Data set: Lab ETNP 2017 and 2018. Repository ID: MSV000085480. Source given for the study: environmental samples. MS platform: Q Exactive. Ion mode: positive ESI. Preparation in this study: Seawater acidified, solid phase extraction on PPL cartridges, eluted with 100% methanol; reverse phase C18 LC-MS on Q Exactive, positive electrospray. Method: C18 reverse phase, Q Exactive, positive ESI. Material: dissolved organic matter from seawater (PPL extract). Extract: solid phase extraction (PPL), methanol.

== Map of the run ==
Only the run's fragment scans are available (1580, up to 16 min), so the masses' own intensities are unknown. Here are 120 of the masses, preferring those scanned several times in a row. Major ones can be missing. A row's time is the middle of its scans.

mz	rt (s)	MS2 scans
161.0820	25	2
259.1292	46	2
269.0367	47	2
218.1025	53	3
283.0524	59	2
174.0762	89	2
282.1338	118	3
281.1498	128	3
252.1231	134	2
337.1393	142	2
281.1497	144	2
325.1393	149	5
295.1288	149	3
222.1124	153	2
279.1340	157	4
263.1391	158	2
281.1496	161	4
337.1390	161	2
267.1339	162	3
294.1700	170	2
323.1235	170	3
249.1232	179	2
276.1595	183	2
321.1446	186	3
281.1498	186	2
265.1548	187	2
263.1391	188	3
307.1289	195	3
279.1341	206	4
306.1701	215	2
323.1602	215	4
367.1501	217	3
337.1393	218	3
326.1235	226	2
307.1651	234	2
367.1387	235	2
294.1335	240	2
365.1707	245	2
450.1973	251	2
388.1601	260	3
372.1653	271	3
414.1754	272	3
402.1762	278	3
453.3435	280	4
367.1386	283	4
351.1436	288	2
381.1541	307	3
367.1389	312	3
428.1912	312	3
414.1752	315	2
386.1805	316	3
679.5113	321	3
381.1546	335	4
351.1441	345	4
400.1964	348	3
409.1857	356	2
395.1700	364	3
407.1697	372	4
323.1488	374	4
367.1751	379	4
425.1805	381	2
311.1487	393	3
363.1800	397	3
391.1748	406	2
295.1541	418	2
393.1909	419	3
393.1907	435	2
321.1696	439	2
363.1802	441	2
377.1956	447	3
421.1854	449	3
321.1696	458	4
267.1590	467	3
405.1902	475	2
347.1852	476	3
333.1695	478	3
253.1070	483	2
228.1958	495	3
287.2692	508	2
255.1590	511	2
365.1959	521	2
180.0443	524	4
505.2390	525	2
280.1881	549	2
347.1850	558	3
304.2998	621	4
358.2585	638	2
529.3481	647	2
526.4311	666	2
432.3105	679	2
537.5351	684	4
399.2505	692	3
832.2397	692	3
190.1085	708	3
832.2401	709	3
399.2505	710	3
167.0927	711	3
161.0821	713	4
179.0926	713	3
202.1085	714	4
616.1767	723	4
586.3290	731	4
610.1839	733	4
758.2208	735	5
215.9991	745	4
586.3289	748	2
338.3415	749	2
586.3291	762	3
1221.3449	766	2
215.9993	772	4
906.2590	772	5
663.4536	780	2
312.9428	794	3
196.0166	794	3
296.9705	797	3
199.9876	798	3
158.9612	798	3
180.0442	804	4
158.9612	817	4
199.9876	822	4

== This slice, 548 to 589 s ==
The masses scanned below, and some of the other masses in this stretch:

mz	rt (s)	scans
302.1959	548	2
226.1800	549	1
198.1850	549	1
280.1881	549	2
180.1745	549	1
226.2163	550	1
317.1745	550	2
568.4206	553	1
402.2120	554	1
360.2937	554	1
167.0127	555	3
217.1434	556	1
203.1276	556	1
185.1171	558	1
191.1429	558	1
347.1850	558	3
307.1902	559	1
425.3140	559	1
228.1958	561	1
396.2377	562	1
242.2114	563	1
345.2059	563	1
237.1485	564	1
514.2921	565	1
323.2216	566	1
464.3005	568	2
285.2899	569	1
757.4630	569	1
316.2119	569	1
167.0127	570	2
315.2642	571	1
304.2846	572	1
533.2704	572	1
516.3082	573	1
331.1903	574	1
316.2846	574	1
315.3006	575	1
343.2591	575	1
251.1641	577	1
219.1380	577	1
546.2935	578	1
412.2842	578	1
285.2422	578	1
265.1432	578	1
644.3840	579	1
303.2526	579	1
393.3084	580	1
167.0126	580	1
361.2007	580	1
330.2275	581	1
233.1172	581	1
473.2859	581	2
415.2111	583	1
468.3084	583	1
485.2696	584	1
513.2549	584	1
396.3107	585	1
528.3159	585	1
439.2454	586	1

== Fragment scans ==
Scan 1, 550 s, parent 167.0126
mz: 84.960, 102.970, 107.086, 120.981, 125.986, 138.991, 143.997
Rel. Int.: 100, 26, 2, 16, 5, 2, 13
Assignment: Reads as inorganic or metal-containing ion.

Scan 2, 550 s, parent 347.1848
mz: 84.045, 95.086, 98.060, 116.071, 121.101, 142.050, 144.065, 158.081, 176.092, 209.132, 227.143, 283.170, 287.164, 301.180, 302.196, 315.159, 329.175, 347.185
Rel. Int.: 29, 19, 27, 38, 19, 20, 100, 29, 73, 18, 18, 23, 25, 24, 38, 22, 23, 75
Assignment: Ion formula probably C20H27O5+.
Peaks: 95.086 C7H11+ | 121.101 C9H13+ | 209.132 C16H17+ | 227.143 C16H19O+ | 283.170 C19H23O2+ loss of CH2O2 + H2O | 287.164 C18H23O3+ loss of C2H4O2 | 301.180 C19H25O3+ loss of CH2O2 | 315.159 C19H23O4+ loss of CH4O | 329.175 C20H25O4+ loss of H2O | 347.185 C20H27O5+ precursor

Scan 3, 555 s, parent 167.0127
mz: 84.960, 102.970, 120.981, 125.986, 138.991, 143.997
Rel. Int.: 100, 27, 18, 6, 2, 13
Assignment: Reads as inorganic or metal-containing ion.

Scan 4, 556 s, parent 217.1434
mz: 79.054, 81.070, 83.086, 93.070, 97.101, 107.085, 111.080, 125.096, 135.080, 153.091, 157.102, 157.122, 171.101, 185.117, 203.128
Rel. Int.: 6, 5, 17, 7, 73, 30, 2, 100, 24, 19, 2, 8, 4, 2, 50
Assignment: Likely Dimethyl azelate, COC(=O)CCCCCCCC(=O)OC (C11H20O4, [M+H]+). Likely class: Fatty Acyls.
Peaks: 79.054 C6H7+ | 81.070 C6H9+ | 83.086 C6H11+ | 93.070 C7H9+ | 97.101 C7H13+ | 107.085 C8H11+ | 125.096 C8H13O+ loss of C3H8O3 | 135.080 C9H11O+ | 153.091 C9H13O2+ | 157.122 C9H17O2+ (*CCCCCCCC(=O)OC) | 203.128 C10H19O4+ loss of CH2
Ranked candidates for C11H20O4 [M+H]+: Dimethyl azelate, COC(=O)CCCCCCCC(=O)OC (0.71) | 10-Methoxy-10-oxodecanoic acid, COC(=O)CCCCCCCCC(=O)O (0.04) | other (0.25)

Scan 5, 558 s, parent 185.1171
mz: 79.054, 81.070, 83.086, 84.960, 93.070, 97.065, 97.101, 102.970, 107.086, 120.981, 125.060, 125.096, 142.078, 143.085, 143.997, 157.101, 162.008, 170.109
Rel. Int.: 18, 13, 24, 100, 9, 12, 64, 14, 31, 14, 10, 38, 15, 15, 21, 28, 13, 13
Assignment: The ion is C10H17O3+.

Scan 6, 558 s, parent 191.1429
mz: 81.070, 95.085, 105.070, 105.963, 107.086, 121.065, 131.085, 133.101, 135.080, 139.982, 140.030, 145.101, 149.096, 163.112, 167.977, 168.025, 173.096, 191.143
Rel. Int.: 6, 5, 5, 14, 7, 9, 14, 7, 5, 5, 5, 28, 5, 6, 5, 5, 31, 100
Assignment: The ion is C13H19O+.
Peaks: 81.070 C6H9+ | 95.085 C7H11+ loss of C6H8O | 105.070 C8H9+ loss of C5H10O | 107.086 C8H11+ loss of C5H8O | 121.065 C8H9O+ loss of C5H10 | 131.085 C10H11+ loss of C3H8O | 133.101 C10H13+ loss of C3H6O | 135.080 C9H11O+ loss of C4H8 | 145.101 C11H13+ loss of C2H6O | 149.096 C10H13O+ loss of C3H6 | 163.112 C11H15O+ loss of C2H4 | 191.143 C13H19O+ precursor

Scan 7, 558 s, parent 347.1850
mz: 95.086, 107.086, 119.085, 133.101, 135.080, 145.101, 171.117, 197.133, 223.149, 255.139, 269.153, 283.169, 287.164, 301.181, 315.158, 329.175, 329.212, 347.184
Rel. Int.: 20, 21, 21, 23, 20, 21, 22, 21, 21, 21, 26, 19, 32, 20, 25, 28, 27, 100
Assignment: The ion is C20H27O5+.
Peaks: 95.086 C7H11+ | 107.086 C8H11+ | 119.085 C9H11+ | 133.101 C10H13+ | 135.080 C9H11O+ | 145.101 C11H13+ | 171.117 C13H15+ | 197.133 C15H17+ | 223.149 C17H19+ | 255.139 C17H19O2+ loss of C3H8O3 | 269.153 C18H21O2+ loss of C2H6O3 | 283.169 C19H23O2+ loss of CH2O2 + H2O | 287.164 C18H23O3+ loss of C2H4O2 | 301.181 C19H25O3+ loss of CH2O2 | 329.175 C20H25O4+ loss of H2O | 347.184 C20H27O5+ precursor

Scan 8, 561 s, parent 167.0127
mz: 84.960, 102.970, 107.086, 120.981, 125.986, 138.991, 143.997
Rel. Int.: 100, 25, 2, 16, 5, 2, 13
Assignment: Reads as inorganic or metal-containing ion.

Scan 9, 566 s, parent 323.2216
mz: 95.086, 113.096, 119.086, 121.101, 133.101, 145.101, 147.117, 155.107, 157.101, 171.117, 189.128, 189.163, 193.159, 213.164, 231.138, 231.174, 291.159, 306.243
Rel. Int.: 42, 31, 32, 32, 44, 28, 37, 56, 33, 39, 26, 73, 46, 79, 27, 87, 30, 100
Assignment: Ion formula probably C19H31O4+.
Peaks: 95.086 C7H11+ | 113.096 C7H13O+ | 119.086 C9H11+ | 121.101 C9H13+ | 133.101 C10H13+ | 145.101 C11H13+ | 147.117 C11H15+ | 155.107 C9H15O2+ | 157.101 C12H13+ | 171.117 C13H15+ | 189.128 C13H17O+ | 189.163 C14H21+ | 193.159 C13H21O+ | 213.164 C16H21+ | 231.174 C16H23O+ loss of C3H8O3
Ranked candidates for C19H30O4 [M+H]+: CC12CCC(O)CC1=CC(O)C1C2CCC2(C)C(O)C(O)CC12 (0.18) | other (0.82)

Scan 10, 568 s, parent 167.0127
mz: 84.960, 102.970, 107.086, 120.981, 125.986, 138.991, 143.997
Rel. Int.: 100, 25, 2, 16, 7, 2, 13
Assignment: Reads as inorganic or metal-containing ion.

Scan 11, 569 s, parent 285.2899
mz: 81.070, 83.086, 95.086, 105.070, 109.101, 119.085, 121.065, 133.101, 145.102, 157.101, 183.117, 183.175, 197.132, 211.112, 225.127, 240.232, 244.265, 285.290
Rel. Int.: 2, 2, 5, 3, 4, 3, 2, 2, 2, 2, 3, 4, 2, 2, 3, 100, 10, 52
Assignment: [M+H]+ of C17H36N2O; probably N-[3-(Dimethylamino)propyl]dodecanamide, CCCCCCCCCCCC(=O)NCCCN(C)C or a near isomer.
Peaks: 95.086 C7H11+ | 240.232 C15H30NO+ loss of C2H7N | 285.290 C17H37N2O+ precursor

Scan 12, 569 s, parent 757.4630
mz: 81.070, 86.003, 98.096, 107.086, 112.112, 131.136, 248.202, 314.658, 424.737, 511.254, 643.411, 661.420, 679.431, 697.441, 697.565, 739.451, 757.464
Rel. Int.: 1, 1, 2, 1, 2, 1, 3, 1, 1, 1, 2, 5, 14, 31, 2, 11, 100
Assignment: Likely formula C42H64N2O10 ([M+H]+, ion C42H65N2O10+).
Peaks: 98.096 C6H12N+ | 107.086 C8H11+ | 112.112 C7H14N+ | 248.202 C16H26NO+ | 643.411 C40H55N2O5+ | 661.420 C40H57N2O6+ | 679.431 C40H59N2O7+ loss of C2H6O3 | 697.441 C40H61N2O8+ loss of C2H4O2 | 739.451 C42H63N2O9+ loss of H2O | 757.464 C42H65N2O10+ precursor
Ranked candidates for C42H64N2O10 [M+H]+: CNCCNCC1(O)C2OC(=O)C=C2C2C(CC3(O)C2(C)CCC2C3(O)CC3CC(C(C)C4CCCC4)CCC4C(O)CCC2(C=O)C34OC(C)=O)C1O (in silico) (0.05) | CNCCNCC1(O)C2OC(=O)C=C2C2C(CC3(OC(C)=O)C2(C)CCC2C3(O)CC3CC(C(C)C4CCCC4)CCC4C(O)CCC2(C=O)C34O)C1O (in silico) (0.03) | CNCCNCC1(O)C2OC(=O)C=C2C2C(CC3(O)C2(C)CCC2C3(O)CC3CC(C(C)C4CCCC4)CCC4C(OC(C)=O)CCC2(C=O)C34O)C1O (in silico) (0.03) | other (0.89)

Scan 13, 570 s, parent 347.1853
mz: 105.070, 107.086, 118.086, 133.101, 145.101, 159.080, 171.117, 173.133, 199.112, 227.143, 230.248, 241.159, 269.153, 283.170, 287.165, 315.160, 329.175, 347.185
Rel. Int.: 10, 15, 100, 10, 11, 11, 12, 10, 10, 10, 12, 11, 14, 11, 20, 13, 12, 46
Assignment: The ion is C20H27O5+.
Peaks: 105.070 C8H9+ | 107.086 C8H11+ | 133.101 C10H13+ | 145.101 C11H13+ | 159.080 C11H11O+ | 171.117 C13H15+ | 173.133 C13H17+ | 199.112 C14H15O+ | 227.143 C16H19O+ | 241.159 C17H21O+ | 269.153 C18H21O2+ loss of C2H6O3 | 283.170 C19H23O2+ loss of CH2O2 + H2O | 287.165 C18H23O3+ loss of C2H4O2 | 315.160 C19H23O4+ loss of CH4O | 329.175 C20H25O4+ loss of H2O | 347.185 C20H27O5+ precursor

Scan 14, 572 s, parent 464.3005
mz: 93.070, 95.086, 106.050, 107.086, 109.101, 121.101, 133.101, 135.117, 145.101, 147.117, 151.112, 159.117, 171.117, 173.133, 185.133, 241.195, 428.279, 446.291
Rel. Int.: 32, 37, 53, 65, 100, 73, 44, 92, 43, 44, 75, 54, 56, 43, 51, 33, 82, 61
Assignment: The ion is C26H42NO6+.
Peaks: 93.070 C7H9+ | 95.086 C7H11+ | 106.050 C3H8NO3+ | 107.086 C8H11+ | 109.101 C8H13+ | 121.101 C9H13+ | 133.101 C10H13+ | 135.117 C10H15+ | 145.101 C11H13+ | 147.117 C11H15+ | 151.112 C10H15O+ | 159.117 C12H15+ | 171.117 C13H15+ | 173.133 C13H17+ | 185.133 C14H17+ | 241.195 C18H25+ | 428.279 C26H38NO4+ loss of 2 H2O | 446.291 C26H40NO5+ loss of H2O

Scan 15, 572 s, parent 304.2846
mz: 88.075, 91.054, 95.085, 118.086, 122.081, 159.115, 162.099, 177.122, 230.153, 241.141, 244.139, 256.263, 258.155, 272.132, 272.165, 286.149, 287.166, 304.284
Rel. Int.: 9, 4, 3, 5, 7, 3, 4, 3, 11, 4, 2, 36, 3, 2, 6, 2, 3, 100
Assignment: Ion formula probably C17H38NO3+. This scan alone may not settle the call.
Peaks: 88.075 C4H10NO+ | 91.054 C7H7+ | 95.085 C7H11+ | 118.086 C5H12NO2+ | 122.081 C4H12NO3+ | 256.263 C16H34NO+ loss of CH4O2 | 304.284 C17H38NO3+ precursor

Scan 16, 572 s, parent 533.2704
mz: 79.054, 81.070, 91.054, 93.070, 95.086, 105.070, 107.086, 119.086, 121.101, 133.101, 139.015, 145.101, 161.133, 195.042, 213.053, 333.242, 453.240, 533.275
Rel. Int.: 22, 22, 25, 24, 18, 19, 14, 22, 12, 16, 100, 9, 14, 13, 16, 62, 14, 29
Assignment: Fragments with one fitting formula: 161.133 C12H17+, 145.101 C11H13+, 133.101 C10H13+, 121.101 C9H13+, 119.086 C9H11+, 107.086 C8H11+, 105.070 C8H9+, 95.086 C7H11+, 93.070 C7H9+, 91.054 C7H7+, 81.070 C6H9+, 79.054 C6H7+.

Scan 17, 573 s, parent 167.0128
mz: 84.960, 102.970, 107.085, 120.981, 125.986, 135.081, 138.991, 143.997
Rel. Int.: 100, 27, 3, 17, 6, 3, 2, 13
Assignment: Reads as inorganic or metal-containing ion.

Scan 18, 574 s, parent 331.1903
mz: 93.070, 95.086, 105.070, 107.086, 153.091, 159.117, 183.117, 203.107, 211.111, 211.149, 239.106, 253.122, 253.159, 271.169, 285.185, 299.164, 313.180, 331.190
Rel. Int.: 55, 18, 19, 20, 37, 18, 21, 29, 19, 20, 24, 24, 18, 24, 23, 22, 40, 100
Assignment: The ion is C20H27O4+. This scan alone may not settle the call.
Peaks: 93.070 C7H9+ | 95.086 C7H11+ | 105.070 C8H9+ | 107.086 C8H11+ | 153.091 C9H13O2+ | 159.117 C12H15+ | 183.117 C14H15+ | 203.107 C13H15O2+ | 211.111 C15H15O+ | 211.149 C16H19+ | 253.122 C17H17O2+ | 253.159 C18H21O+ loss of C2H6O3 | 271.169 C18H23O2+ loss of C2H4O2 | 285.185 C19H25O2+ loss of CH2O2 | 299.164 C19H23O3+ loss of CH4O | 313.180 C20H25O3+ loss of H2O | 331.190 C20H27O4+ precursor

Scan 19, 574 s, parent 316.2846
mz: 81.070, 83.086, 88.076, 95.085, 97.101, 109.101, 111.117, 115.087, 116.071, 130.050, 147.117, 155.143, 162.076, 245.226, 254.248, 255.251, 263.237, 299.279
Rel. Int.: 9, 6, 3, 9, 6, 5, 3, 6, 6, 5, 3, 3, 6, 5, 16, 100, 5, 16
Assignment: Ion formula probably C18H38NO3+. Much of the strong signal is not assigned to this ion.

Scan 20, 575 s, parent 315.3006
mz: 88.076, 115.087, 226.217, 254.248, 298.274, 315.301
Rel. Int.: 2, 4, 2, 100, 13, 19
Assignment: Likely formula C18H38N2O2 ([M+H]+, ion C18H39N2O2+).
Peaks: 254.248 C16H32NO+ loss of C2H7NO | 298.274 C18H36NO2+ loss of NH3 | 315.301 C18H39N2O2+ precursor
Ranked candidates for C18H38N2O2 [M+H]+: N-[2-(2-hydroxyethylamino)ethyl]tetradecanamide, CCCCCCCCCCCCCC(=O)NCCNCCO (0.18) | other (0.82)

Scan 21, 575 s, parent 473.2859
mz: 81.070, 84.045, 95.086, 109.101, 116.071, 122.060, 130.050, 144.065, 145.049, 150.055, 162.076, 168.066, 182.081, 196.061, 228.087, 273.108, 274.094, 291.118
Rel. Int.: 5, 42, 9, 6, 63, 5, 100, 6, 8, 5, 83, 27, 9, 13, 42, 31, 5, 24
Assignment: Ion formula probably C23H41N2O8+.
Peaks: 81.070 C6H9+ | 84.045 C4H6NO+ | 95.086 C7H11+ | 109.101 C8H13+ | 116.071 C5H10NO2+ | 122.060 C7H8NO+ | 130.050 C5H8NO3+ | 144.065 C6H10NO3+ | 145.049 C6H9O4+ | 150.055 C8H8NO2+ | 162.076 C6H12NO4+ | 168.066 C8H10NO3+ | 182.081 C9H12NO3+ | 196.061 C9H10NO4+ | 228.087 C10H14NO5+ | 273.108 C11H17N2O6+ | 291.118 C11H19N2O7+

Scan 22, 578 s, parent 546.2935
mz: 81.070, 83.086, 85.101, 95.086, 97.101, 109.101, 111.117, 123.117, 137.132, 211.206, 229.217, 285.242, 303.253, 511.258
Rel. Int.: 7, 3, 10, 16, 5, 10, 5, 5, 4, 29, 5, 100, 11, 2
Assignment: A weak lead: SQMG 14:0, C23H44O11S, [M+NH4]+.
Peaks: 81.070 C6H9+ | 85.101 C6H13+ | 95.086 C7H11+ | 97.101 C7H13+ | 109.101 C8H13+ | 111.117 C8H15+ | 123.117 C9H15+ | 211.206 C14H27O+ | 229.217 C14H29O2+ | 285.242 C17H33O3+ | 303.253 C17H35O4+

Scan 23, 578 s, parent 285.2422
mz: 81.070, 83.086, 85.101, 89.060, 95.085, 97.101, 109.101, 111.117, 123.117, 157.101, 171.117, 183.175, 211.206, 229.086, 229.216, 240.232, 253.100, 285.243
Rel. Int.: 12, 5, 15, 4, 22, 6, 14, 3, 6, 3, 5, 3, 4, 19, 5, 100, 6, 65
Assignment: Ion formula probably C17H33O3+.

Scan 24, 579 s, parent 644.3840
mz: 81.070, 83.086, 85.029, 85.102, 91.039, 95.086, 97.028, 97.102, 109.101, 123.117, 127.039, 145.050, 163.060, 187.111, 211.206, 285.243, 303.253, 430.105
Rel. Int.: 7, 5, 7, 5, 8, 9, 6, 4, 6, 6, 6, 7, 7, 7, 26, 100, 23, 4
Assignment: Ion formula probably C29H58NO14+.
Peaks: 81.070 C6H9+ | 83.086 C6H11+ | 85.029 C4H5O2+ | 85.102 C6H13+ | 91.039 C3H7O3+ | 95.086 C7H11+ | 97.028 C5H5O2+ | 97.102 C7H13+ | 109.101 C8H13+ | 123.117 C9H15+ | 127.039 C6H7O3+ | 145.050 C6H9O4+ | 163.060 C6H11O5+ | 187.111 C13H15O+ | 211.206 C14H27O+ | 285.243 C17H33O3+ | 303.253 C17H35O4+

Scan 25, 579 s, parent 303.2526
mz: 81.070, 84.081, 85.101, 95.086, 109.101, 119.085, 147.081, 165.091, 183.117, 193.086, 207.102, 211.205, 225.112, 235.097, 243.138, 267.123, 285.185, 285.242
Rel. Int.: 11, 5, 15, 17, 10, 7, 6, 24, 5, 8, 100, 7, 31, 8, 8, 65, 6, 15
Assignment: Likely formula C17H34O4 ([M+H]+, ion C17H35O4+). Much of the strong signal is not assigned to this ion.

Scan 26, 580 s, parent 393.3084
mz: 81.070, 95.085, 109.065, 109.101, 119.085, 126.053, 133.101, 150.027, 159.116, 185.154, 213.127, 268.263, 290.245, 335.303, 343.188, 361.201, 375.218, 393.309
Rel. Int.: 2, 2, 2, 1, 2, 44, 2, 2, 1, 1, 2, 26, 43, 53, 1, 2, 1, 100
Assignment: Tentatively Myristamidopropyl betaine, CCCCCCCCCCCCCC(=O)NCCC[N+](C)(C)CC(=O)[O-] or a related isomer (C21H42N2O3, [M+Na]+). Likely class: Carboxylic acids and derivatives.
Peaks: 126.053 C4H9NNaO2+ | 268.263 C17H34NO+ | 290.245 C17H33NNaO+ | 335.303 C19H40N2NaO+ loss of C2H2O2 | 393.309 C21H42N2NaO3+ precursor

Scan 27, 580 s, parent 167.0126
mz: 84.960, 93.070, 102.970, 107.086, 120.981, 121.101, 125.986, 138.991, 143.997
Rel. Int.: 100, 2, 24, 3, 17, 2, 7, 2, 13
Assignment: Reads as inorganic or metal-containing ion.

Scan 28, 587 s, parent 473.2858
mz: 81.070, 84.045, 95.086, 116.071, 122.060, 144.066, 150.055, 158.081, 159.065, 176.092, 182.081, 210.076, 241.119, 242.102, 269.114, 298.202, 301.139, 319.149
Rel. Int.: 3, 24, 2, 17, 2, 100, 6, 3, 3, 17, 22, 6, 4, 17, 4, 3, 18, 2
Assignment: Likely CCCCCCCCCC(=O)NC(CCC(=O)NC(CCC(=O)OC)C(=O)OC)C(=O)OC (C23H40N2O8, [M+H]+). Likely class: Carboxylic acids and derivatives.
Peaks: 84.045 C4H6NO+ | 116.071 C5H10NO2+ | 144.066 C6H10NO3+ | 150.055 C8H8NO2+ | 176.092 C7H14NO4+ (*NC(CCC(=O)OC)C(=O)OC) | 182.081 C9H12NO3+ | 210.076 C10H12NO4+ | 242.102 C11H16NO5+ | 301.139 C13H21N2O6+
Ranked candidates for C23H40N2O8 [M+H]+: CCCCCCCCCC(=O)NC(CCC(=O)NC(CCC(=O)OC)C(=O)OC)C(=O)OC (0.82) | other (0.18)

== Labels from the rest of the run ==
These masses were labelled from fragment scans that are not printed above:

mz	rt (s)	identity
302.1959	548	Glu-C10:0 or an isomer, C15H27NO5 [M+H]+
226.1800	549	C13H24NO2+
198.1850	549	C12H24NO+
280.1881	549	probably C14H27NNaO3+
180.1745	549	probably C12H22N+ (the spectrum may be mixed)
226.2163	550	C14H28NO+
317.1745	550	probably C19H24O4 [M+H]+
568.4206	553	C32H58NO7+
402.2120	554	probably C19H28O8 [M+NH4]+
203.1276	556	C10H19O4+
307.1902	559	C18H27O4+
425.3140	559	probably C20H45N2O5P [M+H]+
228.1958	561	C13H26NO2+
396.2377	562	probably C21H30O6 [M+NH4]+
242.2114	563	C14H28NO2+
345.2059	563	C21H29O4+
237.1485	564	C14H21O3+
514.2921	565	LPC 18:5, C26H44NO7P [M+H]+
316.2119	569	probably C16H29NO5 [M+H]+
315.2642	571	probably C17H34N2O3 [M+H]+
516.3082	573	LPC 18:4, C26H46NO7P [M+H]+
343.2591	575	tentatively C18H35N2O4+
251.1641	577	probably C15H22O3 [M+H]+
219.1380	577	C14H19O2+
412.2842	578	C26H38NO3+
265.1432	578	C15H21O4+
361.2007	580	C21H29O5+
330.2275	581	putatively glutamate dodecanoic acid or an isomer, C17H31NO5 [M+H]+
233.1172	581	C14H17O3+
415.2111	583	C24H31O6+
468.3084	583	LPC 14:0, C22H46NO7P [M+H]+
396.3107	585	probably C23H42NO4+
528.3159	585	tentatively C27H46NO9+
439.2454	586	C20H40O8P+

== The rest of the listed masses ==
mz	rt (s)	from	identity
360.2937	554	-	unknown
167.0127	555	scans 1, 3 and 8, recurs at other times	probably an inorganic or metal-containing ion (perhaps background, or a peak's tail)
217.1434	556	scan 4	likely Dimethyl azelate, C11H20O4 [M+H]+
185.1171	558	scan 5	probably C10H17O3+
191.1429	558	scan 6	C13H19O+
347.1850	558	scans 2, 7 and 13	tentatively C20H27O5+
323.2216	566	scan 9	tentatively C19H31O4+
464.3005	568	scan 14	C26H42NO6+
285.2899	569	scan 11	likely N-[3-(Dimethylamino)propyl]dodecanamide or an isomer, C17H36N2O [M+H]+, usually a lab contaminant
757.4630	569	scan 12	probably C42H64N2O10 [M+H]+
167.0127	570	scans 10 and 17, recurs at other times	probably an inorganic or metal-containing ion (perhaps background, or a peak's tail)
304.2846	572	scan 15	tentatively C17H38NO3+
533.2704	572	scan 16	unknown
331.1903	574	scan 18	probably C20H27O4+
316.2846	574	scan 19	tentatively C18H38NO3+ (the spectrum may be mixed)
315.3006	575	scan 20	probably C18H38N2O2 [M+H]+
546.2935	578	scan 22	tentatively SQMG 14:0, C23H44O11S [M+NH4]+
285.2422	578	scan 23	tentatively C17H33O3+
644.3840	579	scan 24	tentatively C29H58NO14+
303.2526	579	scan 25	probably C17H34O4 [M+H]+ (the spectrum may be mixed)
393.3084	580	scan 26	tentatively Myristamidopropyl betaine or an isomer, C21H42N2O3 [M+Na]+, usually a lab contaminant
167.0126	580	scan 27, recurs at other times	probably an inorganic or metal-containing ion (perhaps background, or a peak's tail)
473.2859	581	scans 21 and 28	likely CCCCCCCCCC(=O)NC(CCC(=O)NC(CCC(=O)OC)C(=O)OC)C(=O)OC, C23H40N2O8 [M+H]+
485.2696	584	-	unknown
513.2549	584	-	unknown